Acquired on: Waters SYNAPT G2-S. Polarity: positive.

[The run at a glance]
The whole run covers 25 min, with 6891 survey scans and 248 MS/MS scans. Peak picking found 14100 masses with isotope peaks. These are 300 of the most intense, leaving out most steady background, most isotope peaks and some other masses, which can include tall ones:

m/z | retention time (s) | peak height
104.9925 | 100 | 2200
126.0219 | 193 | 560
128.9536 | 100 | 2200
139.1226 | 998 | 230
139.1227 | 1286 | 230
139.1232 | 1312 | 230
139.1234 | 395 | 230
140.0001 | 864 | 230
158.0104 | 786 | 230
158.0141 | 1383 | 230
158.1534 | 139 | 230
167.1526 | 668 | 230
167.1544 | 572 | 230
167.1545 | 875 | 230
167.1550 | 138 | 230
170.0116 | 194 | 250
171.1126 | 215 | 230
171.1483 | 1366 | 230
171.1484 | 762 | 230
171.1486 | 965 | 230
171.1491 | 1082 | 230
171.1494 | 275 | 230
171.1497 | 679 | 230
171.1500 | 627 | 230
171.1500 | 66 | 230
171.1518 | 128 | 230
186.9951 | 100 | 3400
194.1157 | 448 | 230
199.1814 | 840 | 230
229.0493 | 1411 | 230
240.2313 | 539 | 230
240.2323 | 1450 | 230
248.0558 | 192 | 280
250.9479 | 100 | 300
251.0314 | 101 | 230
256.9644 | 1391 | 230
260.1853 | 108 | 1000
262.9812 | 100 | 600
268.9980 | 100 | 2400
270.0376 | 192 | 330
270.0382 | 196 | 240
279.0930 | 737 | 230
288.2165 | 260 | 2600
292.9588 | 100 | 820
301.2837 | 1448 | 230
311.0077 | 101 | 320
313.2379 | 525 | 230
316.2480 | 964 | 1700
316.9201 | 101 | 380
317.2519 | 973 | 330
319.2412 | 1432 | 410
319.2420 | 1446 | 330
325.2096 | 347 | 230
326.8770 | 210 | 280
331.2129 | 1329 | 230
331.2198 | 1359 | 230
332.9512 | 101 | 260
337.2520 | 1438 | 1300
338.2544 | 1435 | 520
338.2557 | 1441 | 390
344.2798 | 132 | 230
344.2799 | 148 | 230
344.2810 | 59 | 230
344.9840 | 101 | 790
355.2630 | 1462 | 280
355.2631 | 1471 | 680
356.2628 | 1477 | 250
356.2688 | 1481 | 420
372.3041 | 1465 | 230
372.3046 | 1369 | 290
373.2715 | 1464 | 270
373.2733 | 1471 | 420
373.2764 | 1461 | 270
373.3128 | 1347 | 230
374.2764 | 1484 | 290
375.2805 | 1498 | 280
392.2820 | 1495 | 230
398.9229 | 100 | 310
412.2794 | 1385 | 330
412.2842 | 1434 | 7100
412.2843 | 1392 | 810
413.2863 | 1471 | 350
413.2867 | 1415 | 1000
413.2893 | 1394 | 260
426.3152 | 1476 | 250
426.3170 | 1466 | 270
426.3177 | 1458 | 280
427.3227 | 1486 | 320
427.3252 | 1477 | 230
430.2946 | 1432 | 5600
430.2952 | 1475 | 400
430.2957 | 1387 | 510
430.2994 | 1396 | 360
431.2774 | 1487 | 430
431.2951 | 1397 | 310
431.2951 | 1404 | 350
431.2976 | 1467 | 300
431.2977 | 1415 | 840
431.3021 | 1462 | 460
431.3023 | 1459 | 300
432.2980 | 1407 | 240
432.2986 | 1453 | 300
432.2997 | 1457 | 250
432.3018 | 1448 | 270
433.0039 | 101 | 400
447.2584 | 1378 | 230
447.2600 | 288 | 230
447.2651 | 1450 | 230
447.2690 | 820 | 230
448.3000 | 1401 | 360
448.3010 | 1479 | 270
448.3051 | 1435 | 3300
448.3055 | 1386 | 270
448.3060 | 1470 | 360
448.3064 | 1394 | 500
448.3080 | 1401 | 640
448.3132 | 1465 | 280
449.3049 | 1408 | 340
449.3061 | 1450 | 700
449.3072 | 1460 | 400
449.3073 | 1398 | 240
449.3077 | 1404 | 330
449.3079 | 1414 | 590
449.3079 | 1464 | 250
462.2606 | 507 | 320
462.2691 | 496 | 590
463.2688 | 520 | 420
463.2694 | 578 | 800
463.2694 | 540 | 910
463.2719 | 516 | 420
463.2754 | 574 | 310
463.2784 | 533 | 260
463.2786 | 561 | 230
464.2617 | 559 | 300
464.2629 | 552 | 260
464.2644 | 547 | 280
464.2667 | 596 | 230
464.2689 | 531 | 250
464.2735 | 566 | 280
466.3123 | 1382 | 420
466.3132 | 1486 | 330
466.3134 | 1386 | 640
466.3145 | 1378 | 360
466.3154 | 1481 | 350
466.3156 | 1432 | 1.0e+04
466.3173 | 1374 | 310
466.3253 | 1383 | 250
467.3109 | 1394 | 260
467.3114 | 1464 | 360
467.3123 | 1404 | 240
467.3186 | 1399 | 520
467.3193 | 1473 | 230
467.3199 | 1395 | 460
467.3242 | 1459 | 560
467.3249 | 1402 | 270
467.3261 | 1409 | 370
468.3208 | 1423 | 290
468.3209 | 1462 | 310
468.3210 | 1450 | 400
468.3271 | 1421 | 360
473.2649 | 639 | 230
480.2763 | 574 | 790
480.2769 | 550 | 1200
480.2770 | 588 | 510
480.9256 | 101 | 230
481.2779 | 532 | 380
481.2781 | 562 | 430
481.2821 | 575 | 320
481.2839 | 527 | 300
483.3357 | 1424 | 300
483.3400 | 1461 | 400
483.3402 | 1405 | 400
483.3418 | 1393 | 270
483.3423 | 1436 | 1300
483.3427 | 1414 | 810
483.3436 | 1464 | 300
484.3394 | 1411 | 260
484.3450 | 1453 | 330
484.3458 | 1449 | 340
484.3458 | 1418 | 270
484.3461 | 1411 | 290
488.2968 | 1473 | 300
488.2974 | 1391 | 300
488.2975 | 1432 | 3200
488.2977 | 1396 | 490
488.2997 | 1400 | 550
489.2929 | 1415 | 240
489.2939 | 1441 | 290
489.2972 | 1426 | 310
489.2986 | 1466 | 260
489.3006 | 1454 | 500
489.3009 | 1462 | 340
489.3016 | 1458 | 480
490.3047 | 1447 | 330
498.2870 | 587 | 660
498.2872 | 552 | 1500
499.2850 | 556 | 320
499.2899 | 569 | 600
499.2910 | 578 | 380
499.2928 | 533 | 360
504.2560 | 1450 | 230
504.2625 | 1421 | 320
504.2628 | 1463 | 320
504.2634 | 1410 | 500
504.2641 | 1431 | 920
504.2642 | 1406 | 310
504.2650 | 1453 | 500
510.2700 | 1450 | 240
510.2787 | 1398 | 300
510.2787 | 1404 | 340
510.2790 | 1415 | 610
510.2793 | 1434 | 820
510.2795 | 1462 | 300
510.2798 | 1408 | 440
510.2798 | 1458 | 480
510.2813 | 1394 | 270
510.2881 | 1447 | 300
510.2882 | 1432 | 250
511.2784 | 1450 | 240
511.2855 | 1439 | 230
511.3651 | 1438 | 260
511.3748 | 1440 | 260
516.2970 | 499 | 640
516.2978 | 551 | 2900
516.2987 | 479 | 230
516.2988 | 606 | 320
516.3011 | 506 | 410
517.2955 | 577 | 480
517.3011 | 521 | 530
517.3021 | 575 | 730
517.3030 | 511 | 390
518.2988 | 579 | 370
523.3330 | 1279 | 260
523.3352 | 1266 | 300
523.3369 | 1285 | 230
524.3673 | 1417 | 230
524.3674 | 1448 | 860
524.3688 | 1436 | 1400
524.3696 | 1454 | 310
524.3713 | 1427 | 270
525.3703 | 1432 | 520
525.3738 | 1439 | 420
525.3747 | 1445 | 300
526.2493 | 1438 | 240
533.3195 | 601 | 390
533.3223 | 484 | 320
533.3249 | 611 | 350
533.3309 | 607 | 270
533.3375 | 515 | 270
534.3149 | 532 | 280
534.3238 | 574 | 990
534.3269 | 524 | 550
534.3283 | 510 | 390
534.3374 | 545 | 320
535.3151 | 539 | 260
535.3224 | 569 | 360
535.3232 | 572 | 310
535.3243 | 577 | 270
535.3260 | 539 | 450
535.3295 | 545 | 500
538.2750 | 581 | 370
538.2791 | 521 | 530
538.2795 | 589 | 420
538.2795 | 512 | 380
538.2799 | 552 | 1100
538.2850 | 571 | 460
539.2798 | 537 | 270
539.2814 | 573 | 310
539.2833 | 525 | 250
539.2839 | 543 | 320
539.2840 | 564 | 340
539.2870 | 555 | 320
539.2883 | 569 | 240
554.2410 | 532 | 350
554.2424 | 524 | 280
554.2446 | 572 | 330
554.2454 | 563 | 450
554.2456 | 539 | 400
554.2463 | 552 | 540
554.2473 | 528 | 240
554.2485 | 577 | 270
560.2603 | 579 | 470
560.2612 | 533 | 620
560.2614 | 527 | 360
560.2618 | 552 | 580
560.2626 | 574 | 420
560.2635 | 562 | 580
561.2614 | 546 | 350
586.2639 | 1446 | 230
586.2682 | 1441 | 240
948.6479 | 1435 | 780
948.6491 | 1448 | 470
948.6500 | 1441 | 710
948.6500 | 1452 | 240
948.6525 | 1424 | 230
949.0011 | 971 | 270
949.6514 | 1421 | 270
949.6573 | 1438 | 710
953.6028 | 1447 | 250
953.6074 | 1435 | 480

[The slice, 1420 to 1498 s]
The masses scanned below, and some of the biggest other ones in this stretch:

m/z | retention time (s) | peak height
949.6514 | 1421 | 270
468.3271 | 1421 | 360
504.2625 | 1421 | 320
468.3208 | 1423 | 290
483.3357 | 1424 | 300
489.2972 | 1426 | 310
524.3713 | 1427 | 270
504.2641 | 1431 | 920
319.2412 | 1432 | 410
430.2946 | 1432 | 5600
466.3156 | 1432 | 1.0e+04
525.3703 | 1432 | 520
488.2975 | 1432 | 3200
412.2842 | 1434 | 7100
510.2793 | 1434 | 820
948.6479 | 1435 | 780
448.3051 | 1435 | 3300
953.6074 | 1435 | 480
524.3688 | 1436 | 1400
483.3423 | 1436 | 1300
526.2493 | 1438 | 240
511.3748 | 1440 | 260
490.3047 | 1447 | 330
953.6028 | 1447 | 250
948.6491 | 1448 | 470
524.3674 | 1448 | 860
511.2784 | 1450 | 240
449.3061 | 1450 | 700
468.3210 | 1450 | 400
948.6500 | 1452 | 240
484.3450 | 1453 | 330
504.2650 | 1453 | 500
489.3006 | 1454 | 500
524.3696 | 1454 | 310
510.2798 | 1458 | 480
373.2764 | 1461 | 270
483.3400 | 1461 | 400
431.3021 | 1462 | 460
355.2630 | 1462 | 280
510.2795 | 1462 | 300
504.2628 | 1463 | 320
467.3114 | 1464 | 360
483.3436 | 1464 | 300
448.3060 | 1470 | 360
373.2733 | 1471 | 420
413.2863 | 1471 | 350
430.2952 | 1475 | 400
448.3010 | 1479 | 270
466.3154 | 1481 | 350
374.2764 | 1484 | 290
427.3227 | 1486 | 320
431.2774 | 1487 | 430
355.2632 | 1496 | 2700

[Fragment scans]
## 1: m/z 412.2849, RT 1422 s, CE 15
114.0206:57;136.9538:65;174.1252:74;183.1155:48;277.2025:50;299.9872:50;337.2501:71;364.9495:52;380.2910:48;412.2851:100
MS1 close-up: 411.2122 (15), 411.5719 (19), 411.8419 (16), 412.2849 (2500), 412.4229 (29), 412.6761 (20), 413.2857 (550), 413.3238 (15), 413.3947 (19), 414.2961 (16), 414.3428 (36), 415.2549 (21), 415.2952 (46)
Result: Mass differences fit C2H5NO2 to 337.2501.

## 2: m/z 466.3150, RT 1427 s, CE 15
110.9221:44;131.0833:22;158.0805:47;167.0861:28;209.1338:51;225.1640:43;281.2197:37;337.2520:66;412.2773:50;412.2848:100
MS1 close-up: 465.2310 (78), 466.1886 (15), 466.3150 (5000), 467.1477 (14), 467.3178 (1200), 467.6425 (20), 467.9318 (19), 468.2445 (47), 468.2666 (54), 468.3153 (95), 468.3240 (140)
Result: Tentatively glycocholic acid, CC(CCC(=O)NCC(=O)O)C1CCC2C3C(O)CC4CC(O)CCC4(C)C3CC(O)C12C or a related isomer (C26H43NO6, [M+H]+).
Candidates for C26H43NO6 [M+H]+, with the chance of each:
  CC(CCC(=O)NCC(=O)O)C1CCC2C3(O)CCC4CC(O)CCC4(C)C3CC(O)C12C: 0.04
  CC(CCC(=O)NCC(=O)O)C1CCC2C3CC(O)C4CC(O)CCC4(C)C3CC(O)C12C: 0.04
  CC(CCC(=O)NCC(=O)O)C1CCC2C3CC(O)C4C(O)CCCC4(C)C3CC(O)C12C: 0.04
  glycocholic acid, CC(CCC(=O)NCC(=O)O)C1CCC2C3C(O)CC4CC(O)CCC4(C)C3CC(O)C12C: 0.04
  none of these: 0.84
Peak formulas, by exact mass:
  m/z 131.0833 C10H11+
  m/z 158.0805 C7H12NO3+
  m/z 167.0861 C13H11+
  m/z 209.1338 C16H17+
  m/z 225.1640 C17H21+
  m/z 337.2520 C24H33O+
  m/z 412.2848 C26H38NO3+

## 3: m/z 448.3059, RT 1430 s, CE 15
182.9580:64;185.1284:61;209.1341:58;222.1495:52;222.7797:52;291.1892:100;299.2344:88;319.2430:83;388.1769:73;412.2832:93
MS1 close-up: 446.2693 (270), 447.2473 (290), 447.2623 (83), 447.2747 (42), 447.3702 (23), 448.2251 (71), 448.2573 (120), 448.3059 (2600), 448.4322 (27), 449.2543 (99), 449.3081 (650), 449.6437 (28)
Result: Ion formula probably C26H42NO5+. Much of the strong signal is not assigned to this ion.

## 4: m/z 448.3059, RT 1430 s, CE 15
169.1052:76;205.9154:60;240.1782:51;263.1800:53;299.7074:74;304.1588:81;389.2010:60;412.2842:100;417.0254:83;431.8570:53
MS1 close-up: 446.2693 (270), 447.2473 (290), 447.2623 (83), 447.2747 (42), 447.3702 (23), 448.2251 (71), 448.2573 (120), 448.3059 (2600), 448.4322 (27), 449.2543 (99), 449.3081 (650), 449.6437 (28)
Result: Ion formula probably C26H42NO5+. Much of the strong signal is not assigned to this ion.

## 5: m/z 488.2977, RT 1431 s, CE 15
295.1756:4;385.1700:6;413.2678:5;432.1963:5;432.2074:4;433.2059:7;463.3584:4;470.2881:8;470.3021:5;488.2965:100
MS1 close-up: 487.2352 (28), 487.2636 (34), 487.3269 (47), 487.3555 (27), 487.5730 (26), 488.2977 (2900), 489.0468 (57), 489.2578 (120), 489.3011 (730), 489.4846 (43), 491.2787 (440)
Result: Comes out with scan 2, and the two masses fit one molecule, C26H43NO6, as [M+H]+ there and [M+Na]+ here. From this scan alone: Mass differences fit H2O to 470.2881, C2H5NO2 to 413.2678.

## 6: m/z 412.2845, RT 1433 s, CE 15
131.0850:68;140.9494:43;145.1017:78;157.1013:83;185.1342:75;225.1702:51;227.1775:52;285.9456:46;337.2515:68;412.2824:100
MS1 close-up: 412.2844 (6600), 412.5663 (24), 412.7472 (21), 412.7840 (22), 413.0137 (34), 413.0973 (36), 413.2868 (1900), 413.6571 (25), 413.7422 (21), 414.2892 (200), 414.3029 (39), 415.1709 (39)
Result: Appears at about the same time as scan 2, which has this ion among its fragments, so it may be a piece broken off in the ion source. From this scan alone: Ion formula probably C26H38NO3+. This ion alone may not settle the call.

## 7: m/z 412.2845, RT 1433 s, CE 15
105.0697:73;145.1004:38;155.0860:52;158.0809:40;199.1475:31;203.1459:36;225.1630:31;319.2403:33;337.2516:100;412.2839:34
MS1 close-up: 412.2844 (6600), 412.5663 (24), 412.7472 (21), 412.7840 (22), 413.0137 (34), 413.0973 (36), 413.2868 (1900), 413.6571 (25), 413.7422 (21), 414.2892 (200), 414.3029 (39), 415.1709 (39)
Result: Elutes with scan 2, whose fragments include this mass, so it may be a piece formed before the scan. Without that clue: Ion formula probably C26H38NO3+. This ion alone may not settle the call.
Peak formulas, by exact mass:
  m/z 105.0697 C8H9+
  m/z 145.1004 C11H13+
  m/z 155.0860 C12H11+
  m/z 158.0809 C7H12NO3+
  m/z 199.1475 C15H19+
  m/z 225.1630 C17H21+
  m/z 319.2403 C24H31+
  m/z 337.2516 C24H33O+
  m/z 412.2839 C26H38NO3+ (precursor)

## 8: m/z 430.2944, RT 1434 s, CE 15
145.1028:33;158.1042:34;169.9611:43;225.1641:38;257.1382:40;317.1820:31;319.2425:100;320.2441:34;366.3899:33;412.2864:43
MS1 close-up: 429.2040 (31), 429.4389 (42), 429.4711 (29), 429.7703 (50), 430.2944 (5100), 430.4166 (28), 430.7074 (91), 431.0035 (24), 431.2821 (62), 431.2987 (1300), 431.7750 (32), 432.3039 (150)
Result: Ion formula probably C26H40NO4+. A better scan would help confirm this. Much of the strong signal is not assigned to this ion.

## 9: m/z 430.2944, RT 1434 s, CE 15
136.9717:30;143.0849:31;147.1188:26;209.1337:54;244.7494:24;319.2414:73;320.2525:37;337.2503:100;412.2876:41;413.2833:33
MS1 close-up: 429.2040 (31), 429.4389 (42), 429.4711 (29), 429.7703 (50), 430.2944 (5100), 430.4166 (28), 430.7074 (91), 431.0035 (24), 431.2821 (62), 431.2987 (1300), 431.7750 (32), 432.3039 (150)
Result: Ion formula probably C26H40NO4+.
Peak formulas, by exact mass:
  m/z 143.0849 C11H11+
  m/z 209.1337 C16H17+
  m/z 319.2414 C24H31+
  m/z 337.2503 C24H33O+
  m/z 412.2876 C26H38NO3+

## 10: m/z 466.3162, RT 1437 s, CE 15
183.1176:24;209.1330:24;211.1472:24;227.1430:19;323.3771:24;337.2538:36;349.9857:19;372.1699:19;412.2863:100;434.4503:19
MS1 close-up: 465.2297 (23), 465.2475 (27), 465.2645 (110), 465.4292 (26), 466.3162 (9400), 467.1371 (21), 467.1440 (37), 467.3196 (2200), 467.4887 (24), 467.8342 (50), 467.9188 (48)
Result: Ion formula probably C26H44NO6+.
Peak formulas, by exact mass:
  m/z 183.1176 C14H15+
  m/z 209.1330 C16H17+
  m/z 211.1472 C16H19+
  m/z 227.1430 C16H19O+
  m/z 412.2863 C26H38NO3+

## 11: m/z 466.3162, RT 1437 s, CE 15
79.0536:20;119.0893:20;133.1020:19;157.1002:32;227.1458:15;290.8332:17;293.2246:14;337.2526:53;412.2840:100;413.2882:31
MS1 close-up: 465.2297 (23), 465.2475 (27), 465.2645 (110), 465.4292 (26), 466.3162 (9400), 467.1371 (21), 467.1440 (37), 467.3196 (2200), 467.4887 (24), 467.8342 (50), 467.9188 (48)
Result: glycocholic acid, CC(CCC(=O)NCC(=O)O)C1CCC2C3C(O)CC4CC(O)CCC4(C)C3CC(O)C12C or a close isomer (C26H43NO6, [M+H]+).
Candidates for C26H43NO6 [M+H]+, with the chance of each:
  glycocholic acid, CC(CCC(=O)NCC(=O)O)C1CCC2C3C(O)CC4CC(O)CCC4(C)C3CC(O)C12C: 0.44
  CC(CCC(=O)NCC(=O)O)C1CCC2C3(O)CCC4CC(O)CCC4(C)C3CC(O)C12C: 0.12
  glycohyocholic acid, CC(CCC(=O)NCC(=O)O)C1CCC2C3C(O)C(O)C4CC(O)CCC4(C)C3CCC12C: 0.04
  CC(CCC(=O)NCC(=O)O)C1CCC2C3CC(O)C4CC(O)CCC4(C)C3CC(O)C12C: 0.03
  none of these: 0.37
Peak formulas, by exact mass:
  m/z 79.0536 C6H7+
  m/z 133.1020 C10H13+
  m/z 157.1002 C12H13+
  m/z 337.2526 C24H33O+
  m/z 412.2840 C26H38NO3+

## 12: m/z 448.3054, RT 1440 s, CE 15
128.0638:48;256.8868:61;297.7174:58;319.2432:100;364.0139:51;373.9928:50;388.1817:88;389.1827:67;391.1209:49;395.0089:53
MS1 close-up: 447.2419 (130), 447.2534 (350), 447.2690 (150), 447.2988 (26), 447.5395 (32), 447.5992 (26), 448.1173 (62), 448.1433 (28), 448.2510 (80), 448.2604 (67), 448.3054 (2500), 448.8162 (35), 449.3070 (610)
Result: Ion formula C26H42NO5+; adduct and structure open. This ion alone may not settle the call. Much of the strong signal is not assigned to this ion.

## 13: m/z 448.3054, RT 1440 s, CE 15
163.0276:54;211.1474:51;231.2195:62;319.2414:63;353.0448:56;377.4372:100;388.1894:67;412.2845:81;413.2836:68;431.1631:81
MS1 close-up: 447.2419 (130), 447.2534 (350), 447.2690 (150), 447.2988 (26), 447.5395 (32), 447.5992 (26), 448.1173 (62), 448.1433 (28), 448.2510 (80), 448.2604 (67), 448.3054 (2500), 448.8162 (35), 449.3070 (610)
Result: Ion formula probably C26H42NO5+. Much of the strong signal is not assigned to this ion.

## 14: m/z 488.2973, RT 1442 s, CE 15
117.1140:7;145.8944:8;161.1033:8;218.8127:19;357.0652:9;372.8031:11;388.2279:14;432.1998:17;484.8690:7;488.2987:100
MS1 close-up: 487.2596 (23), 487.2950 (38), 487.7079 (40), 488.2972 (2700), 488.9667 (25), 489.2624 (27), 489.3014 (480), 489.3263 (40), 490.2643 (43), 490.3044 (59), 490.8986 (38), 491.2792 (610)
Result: Comes out with scan 11, and together they fit one molecule, C26H43NO6, as [M+H]+ there and [M+Na]+ here. The ion is then C26H43NNaO6+.

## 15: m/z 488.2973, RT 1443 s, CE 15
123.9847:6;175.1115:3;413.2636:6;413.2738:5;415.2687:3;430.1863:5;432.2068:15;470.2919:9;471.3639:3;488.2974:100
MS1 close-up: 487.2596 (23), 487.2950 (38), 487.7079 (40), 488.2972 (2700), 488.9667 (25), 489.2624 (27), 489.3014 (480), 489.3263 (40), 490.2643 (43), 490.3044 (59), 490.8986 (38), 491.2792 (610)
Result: Appears at about the same time as scan 11, and together they fit one molecule, C26H43NO6, as [M+H]+ there and [M+Na]+ here. The ion is then C26H43NNaO6+.

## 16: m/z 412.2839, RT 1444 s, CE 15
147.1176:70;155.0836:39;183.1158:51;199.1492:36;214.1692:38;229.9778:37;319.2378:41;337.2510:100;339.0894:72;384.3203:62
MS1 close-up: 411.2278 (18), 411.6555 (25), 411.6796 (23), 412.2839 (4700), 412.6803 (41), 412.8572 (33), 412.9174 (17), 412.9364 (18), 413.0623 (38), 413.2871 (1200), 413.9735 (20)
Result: Comes out with scan 11, whose fragments include this mass, so it may be a piece broken off in the ion source. Without that clue: Ion formula probably C26H38NO3+. Possibly formed in the source. Much of the strong signal is not assigned to this ion.

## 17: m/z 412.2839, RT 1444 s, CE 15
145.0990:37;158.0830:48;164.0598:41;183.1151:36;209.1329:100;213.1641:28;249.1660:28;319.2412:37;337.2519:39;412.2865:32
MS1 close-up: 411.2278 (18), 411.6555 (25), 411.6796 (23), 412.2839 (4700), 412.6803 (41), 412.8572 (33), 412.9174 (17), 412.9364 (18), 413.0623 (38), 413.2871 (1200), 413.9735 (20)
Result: Elutes with scan 11, which has this ion among its fragments, so it may be a piece broken off in the ion source. Going by this scan only: Ion formula probably C26H38NO3+. Possibly formed in the source.
Peak formulas, by exact mass:
  m/z 145.0990 C11H13+
  m/z 183.1151 C14H15+
  m/z 209.1329 C16H17+
  m/z 213.1641 C16H21+
  m/z 319.2412 C24H31+
  m/z 337.2519 C24H33O+
  m/z 412.2865 C26H38NO3+ (precursor)

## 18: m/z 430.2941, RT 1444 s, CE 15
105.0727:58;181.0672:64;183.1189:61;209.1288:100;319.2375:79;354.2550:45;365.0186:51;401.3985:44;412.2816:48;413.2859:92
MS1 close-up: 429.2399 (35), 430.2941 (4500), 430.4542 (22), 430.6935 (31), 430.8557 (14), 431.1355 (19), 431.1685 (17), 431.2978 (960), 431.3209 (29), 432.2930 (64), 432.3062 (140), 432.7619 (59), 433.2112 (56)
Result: Ion formula probably C26H40NO4+. A better scan would help confirm this. Much of the strong signal is not assigned to this ion.

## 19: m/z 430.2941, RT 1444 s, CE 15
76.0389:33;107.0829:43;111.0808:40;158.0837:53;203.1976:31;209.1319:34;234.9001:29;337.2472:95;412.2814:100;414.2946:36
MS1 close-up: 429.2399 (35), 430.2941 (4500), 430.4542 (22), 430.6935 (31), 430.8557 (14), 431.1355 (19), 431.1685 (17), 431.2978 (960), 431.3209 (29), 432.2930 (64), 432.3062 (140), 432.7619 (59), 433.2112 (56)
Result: Ion formula probably C26H40NO4+. A better scan would help confirm this. Much of the strong signal is not assigned to this ion.

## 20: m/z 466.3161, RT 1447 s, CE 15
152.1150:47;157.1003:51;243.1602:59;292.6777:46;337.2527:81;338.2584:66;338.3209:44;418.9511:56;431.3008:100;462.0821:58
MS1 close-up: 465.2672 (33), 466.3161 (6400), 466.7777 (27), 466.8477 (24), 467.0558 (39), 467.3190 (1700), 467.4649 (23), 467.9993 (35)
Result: Ion formula probably C26H44NO6+. A better scan would help confirm this. Much of the strong signal is not assigned to this ion.

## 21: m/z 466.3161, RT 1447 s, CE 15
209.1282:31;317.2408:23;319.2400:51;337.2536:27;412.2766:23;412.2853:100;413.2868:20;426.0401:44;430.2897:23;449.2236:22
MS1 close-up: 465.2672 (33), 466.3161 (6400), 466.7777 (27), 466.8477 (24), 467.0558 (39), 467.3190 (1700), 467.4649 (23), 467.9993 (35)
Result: Ion formula probably C26H44NO6+.

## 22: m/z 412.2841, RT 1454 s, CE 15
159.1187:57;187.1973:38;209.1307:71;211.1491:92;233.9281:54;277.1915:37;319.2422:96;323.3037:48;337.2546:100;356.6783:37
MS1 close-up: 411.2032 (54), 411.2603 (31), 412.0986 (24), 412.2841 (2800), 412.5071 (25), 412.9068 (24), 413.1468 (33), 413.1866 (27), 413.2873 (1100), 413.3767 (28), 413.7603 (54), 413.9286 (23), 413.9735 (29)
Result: This mass peaks at the same time as that of scan 11, whose fragments include this mass, so it may be a piece formed before the scan. Going by this scan only: Mass differences fit C2H5NO2 to 337.2546.

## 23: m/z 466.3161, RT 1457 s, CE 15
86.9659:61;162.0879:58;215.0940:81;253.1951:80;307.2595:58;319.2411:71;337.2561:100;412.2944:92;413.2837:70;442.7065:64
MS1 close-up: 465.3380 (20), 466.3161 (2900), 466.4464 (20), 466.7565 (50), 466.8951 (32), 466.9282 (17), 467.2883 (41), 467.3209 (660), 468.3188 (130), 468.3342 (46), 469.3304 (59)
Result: Ion formula probably C26H44NO6+. A better scan would help confirm this. Much of the strong signal is not assigned to this ion.

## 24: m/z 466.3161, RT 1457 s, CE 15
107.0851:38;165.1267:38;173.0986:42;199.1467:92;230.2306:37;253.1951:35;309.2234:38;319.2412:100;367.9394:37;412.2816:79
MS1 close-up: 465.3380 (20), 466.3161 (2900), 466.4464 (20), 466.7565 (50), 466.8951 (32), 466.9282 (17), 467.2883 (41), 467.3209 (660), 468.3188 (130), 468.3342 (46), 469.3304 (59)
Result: Ion formula probably C26H44NO6+.
Peak formulas, by exact mass:
  m/z 107.0851 C8H11+
  m/z 165.1267 C11H17O+
  m/z 199.1467 C15H19+
  m/z 253.1951 C19H25+
  m/z 309.2234 C15H33O6+
  m/z 319.2412 C24H31+
  m/z 412.2816 C26H38NO3+

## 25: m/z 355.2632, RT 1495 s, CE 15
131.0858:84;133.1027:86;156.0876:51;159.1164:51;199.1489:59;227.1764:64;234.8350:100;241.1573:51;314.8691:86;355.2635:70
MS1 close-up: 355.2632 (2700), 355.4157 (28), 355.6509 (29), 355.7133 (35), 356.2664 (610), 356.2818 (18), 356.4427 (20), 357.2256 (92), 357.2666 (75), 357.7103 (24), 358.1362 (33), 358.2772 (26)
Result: Ion formula probably C24H35O2+. The call may need more than this one scan. Much of the strong signal is not assigned to this ion.

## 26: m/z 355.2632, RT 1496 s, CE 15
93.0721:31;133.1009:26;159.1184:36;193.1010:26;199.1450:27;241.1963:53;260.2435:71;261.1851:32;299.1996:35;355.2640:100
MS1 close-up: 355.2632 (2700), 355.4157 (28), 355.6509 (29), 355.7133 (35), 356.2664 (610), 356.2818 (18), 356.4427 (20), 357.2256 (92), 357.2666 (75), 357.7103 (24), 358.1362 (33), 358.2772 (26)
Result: Ion formula probably C24H35O2+. The call may need more than this one scan.

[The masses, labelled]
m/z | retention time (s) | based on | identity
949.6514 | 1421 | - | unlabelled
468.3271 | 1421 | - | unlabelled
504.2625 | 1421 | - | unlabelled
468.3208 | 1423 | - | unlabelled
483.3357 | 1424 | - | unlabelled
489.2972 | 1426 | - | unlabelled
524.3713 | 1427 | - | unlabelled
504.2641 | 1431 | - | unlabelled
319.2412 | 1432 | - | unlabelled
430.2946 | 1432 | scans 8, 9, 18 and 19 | tentatively C26H40NO4+ (the spectrum may be mixed)
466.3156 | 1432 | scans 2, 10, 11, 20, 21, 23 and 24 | glycocholic acid or an isomer, C26H43NO6 [M+H]+
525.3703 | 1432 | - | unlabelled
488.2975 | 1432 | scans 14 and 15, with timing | probably [M+Na]+ of the molecule that gives 466.3156 (glycocholic acid or an isomer)
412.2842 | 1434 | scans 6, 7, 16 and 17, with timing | C26H38NO3+, probably an in-source fragment of the molecule that gives 466.3156 (glycocholic acid or an isomer)
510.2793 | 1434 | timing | probably [M+2Na-H]+ of the molecule that gives 466.3156 (glycocholic acid or an isomer)
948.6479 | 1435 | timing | probably [2M+NH4]+ of the molecule that gives 466.3156 (glycocholic acid or an isomer)
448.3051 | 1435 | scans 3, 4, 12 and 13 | tentatively C26H42NO5+ (the spectrum may be mixed)
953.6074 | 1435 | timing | probably [2M+Na]+ of the molecule that gives 466.3156 (glycocholic acid or an isomer)
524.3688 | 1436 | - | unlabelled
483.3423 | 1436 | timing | probably [M+NH4]+ of the molecule that gives 466.3156 (glycocholic acid or an isomer)
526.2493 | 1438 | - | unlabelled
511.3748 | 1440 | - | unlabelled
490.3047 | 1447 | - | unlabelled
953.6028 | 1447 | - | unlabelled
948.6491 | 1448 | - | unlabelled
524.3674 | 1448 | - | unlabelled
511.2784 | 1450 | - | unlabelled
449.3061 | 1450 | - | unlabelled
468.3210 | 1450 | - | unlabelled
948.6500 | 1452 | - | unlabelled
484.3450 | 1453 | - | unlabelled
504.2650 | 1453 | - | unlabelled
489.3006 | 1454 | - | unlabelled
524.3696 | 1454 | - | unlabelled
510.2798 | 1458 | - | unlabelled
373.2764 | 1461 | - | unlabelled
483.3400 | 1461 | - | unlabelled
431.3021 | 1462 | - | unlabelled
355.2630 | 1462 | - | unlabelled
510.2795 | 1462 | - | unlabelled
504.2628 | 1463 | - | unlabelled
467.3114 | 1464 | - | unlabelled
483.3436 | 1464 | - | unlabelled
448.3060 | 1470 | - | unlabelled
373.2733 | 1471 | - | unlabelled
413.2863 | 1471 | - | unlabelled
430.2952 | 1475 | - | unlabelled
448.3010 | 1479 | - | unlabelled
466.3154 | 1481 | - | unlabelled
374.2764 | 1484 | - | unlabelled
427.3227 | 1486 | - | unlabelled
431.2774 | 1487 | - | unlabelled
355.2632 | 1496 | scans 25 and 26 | tentatively C24H35O2+ (the spectrum may be mixed)

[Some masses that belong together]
- At 1432 s, 7 masses probably come from one molecule, glycocholic acid or an isomer (C26H43NO6): 466.3156 [M+H]+, 488.2975 [M+Na]+, 483.3423 [M+NH4]+, 510.2793 [M+2Na-H]+, 953.6074 [2M+Na]+, 948.6479 [2M+NH4]+ and 412.2842 fragment.